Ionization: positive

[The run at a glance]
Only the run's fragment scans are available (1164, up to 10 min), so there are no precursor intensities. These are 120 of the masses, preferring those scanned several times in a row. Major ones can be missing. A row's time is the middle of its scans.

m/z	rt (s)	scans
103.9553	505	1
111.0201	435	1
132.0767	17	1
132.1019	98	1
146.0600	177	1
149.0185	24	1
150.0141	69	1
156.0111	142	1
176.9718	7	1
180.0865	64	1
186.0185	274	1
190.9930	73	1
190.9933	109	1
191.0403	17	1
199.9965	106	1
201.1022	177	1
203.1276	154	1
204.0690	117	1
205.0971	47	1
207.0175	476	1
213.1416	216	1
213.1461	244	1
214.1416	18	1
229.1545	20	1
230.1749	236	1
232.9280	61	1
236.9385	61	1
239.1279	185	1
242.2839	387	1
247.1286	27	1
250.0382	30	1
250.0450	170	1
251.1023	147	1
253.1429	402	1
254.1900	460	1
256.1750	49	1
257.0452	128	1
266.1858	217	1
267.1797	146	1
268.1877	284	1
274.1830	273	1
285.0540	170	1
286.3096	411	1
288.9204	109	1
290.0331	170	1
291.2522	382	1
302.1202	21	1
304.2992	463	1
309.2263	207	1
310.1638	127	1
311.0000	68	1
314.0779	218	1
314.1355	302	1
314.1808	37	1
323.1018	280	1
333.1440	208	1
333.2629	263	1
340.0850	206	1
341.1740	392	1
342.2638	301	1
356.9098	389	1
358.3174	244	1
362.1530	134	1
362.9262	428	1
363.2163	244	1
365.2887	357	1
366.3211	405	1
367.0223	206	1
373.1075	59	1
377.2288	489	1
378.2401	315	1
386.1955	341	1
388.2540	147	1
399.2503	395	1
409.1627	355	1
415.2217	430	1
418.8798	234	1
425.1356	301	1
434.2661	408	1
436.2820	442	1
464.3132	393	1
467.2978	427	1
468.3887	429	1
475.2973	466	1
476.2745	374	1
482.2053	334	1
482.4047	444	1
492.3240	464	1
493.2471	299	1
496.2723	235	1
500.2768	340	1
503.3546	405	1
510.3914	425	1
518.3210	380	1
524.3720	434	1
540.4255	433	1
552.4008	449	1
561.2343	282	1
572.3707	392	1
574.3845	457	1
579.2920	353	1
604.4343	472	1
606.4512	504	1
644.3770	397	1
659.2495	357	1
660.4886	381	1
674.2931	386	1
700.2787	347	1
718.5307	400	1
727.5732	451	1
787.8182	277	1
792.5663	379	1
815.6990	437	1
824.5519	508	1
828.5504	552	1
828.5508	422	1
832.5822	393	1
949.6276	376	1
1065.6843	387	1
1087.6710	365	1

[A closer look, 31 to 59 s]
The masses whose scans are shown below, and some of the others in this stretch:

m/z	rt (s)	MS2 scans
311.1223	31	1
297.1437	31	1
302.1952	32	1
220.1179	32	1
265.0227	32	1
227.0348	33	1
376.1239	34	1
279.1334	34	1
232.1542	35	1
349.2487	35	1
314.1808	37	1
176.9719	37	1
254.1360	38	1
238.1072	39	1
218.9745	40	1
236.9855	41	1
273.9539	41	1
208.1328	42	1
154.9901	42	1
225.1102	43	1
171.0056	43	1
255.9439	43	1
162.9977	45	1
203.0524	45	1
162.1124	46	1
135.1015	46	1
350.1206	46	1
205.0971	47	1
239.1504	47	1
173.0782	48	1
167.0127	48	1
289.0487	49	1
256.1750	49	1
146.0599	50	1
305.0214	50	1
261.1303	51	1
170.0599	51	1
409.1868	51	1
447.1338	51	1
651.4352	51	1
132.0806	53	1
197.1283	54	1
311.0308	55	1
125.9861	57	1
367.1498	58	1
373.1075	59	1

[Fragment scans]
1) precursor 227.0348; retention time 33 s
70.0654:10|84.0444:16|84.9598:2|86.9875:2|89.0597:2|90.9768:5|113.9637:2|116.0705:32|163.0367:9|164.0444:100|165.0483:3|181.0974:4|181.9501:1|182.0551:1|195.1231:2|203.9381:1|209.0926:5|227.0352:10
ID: Low-mass fragments fit 84.0444 C4H6NO+, 70.0654 C4H8N+. Commonly read as 84.0444 (glutamate or glutamine fragment), though other structures fit. No confident formula. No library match.

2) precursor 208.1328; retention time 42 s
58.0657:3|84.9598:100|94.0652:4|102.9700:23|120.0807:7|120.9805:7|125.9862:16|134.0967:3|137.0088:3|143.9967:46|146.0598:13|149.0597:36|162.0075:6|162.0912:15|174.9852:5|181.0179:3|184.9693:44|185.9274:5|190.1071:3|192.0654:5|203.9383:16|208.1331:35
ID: Tentative composition C12H18NO2+. Much of the strong signal is not assigned to this ion.

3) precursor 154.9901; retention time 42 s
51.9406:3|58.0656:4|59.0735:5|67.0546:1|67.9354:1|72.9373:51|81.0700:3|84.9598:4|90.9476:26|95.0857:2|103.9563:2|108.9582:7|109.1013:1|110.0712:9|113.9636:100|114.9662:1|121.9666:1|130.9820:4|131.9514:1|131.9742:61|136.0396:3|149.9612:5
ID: Reads as inorganic or metal-containing ion.

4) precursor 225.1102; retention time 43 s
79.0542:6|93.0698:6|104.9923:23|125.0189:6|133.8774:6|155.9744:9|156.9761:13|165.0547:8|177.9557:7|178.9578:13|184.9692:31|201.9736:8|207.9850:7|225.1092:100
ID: Low-mass fragments fit 93.0698 C7H9+, 79.0542 C6H7+. No confident formula. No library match.

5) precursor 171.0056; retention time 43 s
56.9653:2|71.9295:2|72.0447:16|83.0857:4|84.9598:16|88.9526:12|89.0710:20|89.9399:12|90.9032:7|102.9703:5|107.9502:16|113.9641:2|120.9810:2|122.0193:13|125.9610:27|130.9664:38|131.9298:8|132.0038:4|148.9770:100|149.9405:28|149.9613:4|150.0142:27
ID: Reads as inorganic or metal-containing ion.

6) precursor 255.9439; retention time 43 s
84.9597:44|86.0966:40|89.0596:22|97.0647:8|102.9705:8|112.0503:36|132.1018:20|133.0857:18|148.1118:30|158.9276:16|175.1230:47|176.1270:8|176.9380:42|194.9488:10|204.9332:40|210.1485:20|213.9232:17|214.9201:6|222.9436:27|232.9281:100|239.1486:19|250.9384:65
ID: Reads as inorganic or metal-containing ion. This scan alone may not settle the call.

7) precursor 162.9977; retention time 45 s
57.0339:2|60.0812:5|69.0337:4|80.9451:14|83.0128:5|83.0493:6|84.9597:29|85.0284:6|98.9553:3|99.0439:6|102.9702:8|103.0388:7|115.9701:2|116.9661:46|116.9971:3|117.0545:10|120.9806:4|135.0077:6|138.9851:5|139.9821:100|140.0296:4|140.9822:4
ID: Reads as inorganic or metal-containing ion. This scan alone may not settle the call.

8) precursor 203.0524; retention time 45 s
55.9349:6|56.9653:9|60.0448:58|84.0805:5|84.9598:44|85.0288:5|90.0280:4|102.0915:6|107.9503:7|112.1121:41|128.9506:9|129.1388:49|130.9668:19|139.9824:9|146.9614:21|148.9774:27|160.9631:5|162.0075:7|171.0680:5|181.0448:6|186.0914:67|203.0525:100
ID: Probably not a sample metabolite as such: calcium adduct ion, CaC6H15N2OS+.

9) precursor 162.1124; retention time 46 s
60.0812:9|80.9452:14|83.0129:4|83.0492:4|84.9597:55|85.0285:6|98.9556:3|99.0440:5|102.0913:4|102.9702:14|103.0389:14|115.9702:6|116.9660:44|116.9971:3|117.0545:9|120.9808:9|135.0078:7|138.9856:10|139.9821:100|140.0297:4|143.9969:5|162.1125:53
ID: Composition C7H16NO3+; not identified further. Much of the strong signal is not assigned to this ion.

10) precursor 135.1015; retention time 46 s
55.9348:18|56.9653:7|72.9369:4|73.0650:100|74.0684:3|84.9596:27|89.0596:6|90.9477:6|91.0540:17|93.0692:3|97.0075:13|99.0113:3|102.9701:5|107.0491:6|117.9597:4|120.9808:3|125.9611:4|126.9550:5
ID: [M+H]+ of C6H14O3, probably 2-(2-Ethoxyethoxy)ethanol, CCOCCOCCO.
Ranked candidates for C6H14O3 [M+H]+:
- 2-(2-Ethoxyethoxy)ethanol, CCOCCOCCO, p=0.80
- something else, p=0.20
Peak formulas, by exact mass:
- 89.0596 = C4H9O2+ (loss of C2H6O)
- 73.0650 = C4H9O+ (*CCOCC)

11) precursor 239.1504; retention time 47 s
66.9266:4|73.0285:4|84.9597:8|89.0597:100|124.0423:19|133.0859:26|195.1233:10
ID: Low-mass fragments fit 133.0859 C6H13O3+, 89.0597 C4H9O2+. Commonly read as 133.0859 (polyethylene glycol unit), 89.0597 (polyethylene glycol unit), though other structures fit. No confident formula. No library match.

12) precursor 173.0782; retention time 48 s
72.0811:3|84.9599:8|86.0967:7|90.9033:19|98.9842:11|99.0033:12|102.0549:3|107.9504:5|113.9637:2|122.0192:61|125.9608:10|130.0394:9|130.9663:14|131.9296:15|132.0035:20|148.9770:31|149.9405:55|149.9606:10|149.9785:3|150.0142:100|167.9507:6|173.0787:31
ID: Composition C6H14NaO4+; not identified further. Another ion of the same compound would help confirm this. Much of the strong signal is not assigned to this ion.

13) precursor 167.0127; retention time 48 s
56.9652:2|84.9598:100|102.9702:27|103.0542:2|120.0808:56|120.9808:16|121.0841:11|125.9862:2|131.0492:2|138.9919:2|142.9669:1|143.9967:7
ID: Probably not a sample metabolite as such: calcium adduct ion, CaC5H7N2O2+.

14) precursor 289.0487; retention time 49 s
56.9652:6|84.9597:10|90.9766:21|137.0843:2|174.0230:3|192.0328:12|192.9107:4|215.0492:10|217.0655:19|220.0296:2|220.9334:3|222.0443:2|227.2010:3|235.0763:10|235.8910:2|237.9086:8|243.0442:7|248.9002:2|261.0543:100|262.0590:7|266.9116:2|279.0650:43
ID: Tentative composition C18H9O4+.
Peak formulas, by exact mass:
- 261.0543 = C17H9O3+ (loss of CO)
- 217.0655 = C16H9O+ (loss of C2O3)

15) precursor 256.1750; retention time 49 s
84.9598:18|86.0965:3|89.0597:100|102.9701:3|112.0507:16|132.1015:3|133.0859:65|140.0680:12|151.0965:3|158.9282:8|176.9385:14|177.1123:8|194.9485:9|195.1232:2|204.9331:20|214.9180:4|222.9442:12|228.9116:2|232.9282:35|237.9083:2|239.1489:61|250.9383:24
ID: [M+NH4]+ of C10H22O6, probably pentaethylene glycol, OCCOCCOCCOCCOCCO. Class: Organooxygen compounds.
Ranked candidates for C10H22O6 [M+NH4]+:
- pentaethylene glycol, OCCOCCOCCOCCOCCO, p=0.82
- something else, p=0.18
Peak formulas, by exact mass:
- 239.1489 = C10H23O6+ (loss of NH3)
- 177.1123 = C8H17O4+ (*CCOCCOCCOCCO)
- 133.0859 = C6H13O3+ (*CCOCCOCCO)
- 89.0597 = C4H9O2+ (*CCOCCO)

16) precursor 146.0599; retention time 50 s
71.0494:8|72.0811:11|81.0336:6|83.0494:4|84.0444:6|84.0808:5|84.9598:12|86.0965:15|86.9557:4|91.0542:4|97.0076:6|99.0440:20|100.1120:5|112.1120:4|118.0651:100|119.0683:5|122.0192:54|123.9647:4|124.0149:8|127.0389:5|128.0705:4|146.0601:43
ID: Composition C9H8NO+; not identified further. May be an in-source fragment.

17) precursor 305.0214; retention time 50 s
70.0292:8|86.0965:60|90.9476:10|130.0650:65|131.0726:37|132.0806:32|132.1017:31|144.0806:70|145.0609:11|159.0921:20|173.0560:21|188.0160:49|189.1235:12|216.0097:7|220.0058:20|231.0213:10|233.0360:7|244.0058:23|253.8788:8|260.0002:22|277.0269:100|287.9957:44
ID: Probably not a sample metabolite as such: iron adduct ion, FeC12H13N2O4+.

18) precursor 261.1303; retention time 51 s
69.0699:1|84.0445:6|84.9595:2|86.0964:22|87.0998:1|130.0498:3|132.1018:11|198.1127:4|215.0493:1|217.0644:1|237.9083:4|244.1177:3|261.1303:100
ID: Appears at about the same time as scan 15, and together they fit one molecule, C10H22O6, as [M+NH4]+ there and [M+Na]+ here. Without that clue: Low-mass fragments fit 132.1018 C6H14NO2+, 86.0964 C5H12N+, 84.0445 C4H6NO+. Commonly read as 86.0964 (leucine or isoleucine immonium), 84.0445 (glutamate or glutamine fragment), though other structures fit. No confident formula. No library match.

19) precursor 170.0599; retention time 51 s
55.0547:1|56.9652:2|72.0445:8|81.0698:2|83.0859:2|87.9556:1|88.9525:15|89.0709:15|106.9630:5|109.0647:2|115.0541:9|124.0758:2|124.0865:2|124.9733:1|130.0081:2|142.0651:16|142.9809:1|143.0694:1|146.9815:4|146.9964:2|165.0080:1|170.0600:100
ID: Composition C11H8NO+; not identified further. This scan alone may not settle the call.

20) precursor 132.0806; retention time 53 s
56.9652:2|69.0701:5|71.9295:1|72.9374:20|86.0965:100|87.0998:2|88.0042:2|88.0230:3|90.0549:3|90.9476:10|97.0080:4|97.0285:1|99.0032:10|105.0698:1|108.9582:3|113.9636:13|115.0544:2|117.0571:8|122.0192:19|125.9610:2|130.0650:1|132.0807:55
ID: Tentative composition C9H10N+. Much of the strong signal is not assigned to this ion.

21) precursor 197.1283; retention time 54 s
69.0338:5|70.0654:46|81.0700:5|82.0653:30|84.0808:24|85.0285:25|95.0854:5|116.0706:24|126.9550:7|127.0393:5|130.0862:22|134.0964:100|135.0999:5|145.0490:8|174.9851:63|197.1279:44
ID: C10H17N2O2+; most likely C10H16N2O2 as [M+H]+. No structure assigned. This scan alone may not settle the call.
Peak formulas, by exact mass:
- 197.1279 = precursor
- 134.0964 = C9H12N+ (loss of CH5NO2)
- 130.0862 = C6H12NO2+ (loss of C4H5N)
- 116.0706 = C5H10NO2+ (loss of C5H7N)
- 95.0854 = C7H11+
- 85.0285 = C4H5O2+
- 84.0808 = C5H10N+
- 82.0653 = C5H8N+
- 81.0700 = C6H9+
- 70.0654 = C4H8N+
- 69.0338 = C4H5O+

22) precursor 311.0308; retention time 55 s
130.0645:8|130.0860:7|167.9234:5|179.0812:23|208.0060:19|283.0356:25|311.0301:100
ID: Losses from the precursor: CO to 283.0356. Low-mass fragments fit 130.0645 C9H8N+. Commonly read as 130.0645 (indole methylene), though other structures fit. Ranked ion formulas (unconfirmed): C10H12N2NaO6S+, score 0.44. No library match.

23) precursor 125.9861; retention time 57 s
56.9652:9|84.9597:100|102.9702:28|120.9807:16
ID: Probably not a sample metabolite as such: calcium adduct ion, CaC3H4NO2+.

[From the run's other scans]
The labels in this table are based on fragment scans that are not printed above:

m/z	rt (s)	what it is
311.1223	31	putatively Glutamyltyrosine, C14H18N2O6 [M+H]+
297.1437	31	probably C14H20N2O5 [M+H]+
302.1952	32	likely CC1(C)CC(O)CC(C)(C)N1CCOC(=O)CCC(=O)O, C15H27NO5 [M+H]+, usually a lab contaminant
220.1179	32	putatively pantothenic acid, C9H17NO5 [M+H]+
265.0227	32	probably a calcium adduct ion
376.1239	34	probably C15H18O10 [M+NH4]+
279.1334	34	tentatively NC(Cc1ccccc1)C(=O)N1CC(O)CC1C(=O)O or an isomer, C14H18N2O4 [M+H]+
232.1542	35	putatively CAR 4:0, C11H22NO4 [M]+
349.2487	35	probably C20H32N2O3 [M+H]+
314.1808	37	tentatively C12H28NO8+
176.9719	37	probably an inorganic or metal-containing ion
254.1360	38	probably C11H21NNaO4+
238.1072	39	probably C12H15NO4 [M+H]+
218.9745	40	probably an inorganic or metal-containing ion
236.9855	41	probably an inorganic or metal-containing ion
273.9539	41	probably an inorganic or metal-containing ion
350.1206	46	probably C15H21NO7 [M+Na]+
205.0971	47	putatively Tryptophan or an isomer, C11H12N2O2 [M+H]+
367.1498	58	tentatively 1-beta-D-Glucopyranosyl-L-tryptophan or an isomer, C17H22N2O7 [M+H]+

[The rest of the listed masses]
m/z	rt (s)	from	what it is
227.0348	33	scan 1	unassigned
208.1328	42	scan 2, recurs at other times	tentatively C12H18NO2+ (the spectrum may be mixed) (perhaps background, or a peak's tail)
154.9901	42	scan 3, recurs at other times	probably an inorganic or metal-containing ion (perhaps background, or a peak's tail)
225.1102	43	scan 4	unassigned
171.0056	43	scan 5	probably an inorganic or metal-containing ion
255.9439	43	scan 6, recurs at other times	probably an inorganic or metal-containing ion (perhaps background, or a peak's tail)
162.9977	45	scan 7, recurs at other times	probably an inorganic or metal-containing ion (perhaps background, or a peak's tail)
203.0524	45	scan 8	probably a calcium adduct ion
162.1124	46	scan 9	probably C7H16NO3+ (the spectrum may be mixed)
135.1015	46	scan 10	likely 2-(2-Ethoxyethoxy)ethanol, C6H14O3 [M+H]+, usually a lab contaminant
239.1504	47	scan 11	unassigned
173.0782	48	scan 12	probably C6H14NaO4+ (the spectrum may be mixed)
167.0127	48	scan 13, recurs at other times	probably a calcium adduct ion (perhaps background, or a peak's tail)
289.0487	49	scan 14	tentatively C18H9O4+
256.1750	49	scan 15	likely pentaethylene glycol, C10H22O6 [M+NH4]+, usually a lab contaminant
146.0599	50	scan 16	probably C9H8NO+
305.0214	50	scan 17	probably an iron adduct ion
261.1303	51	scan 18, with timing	probably [M+Na]+ of the molecule that gives 256.1750 (likely pentaethylene glycol), usually a lab contaminant
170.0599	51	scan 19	probably C11H8NO+
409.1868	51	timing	probably [2M+H]+ of the molecule that gives 205.0971 (putatively Tryptophan or an isomer)
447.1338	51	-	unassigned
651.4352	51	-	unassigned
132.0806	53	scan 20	tentatively C9H10N+ (the spectrum may be mixed)
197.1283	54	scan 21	probably C10H16N2O2 [M+H]+
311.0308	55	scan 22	unassigned
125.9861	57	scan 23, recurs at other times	probably a calcium adduct ion (perhaps background, or a peak's tail)
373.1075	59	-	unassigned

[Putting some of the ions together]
- At 47 s, 2 masses probably come from one molecule, putatively Tryptophan or an isomer (C11H12N2O2): 205.0971 [M+H]+ and 409.1868 [2M+H]+.
- At 49 s, 2 masses probably come from one molecule, likely pentaethylene glycol (C10H22O6), usually a lab contaminant: 256.1750 [M+NH4]+ and 261.1303 [M+Na]+.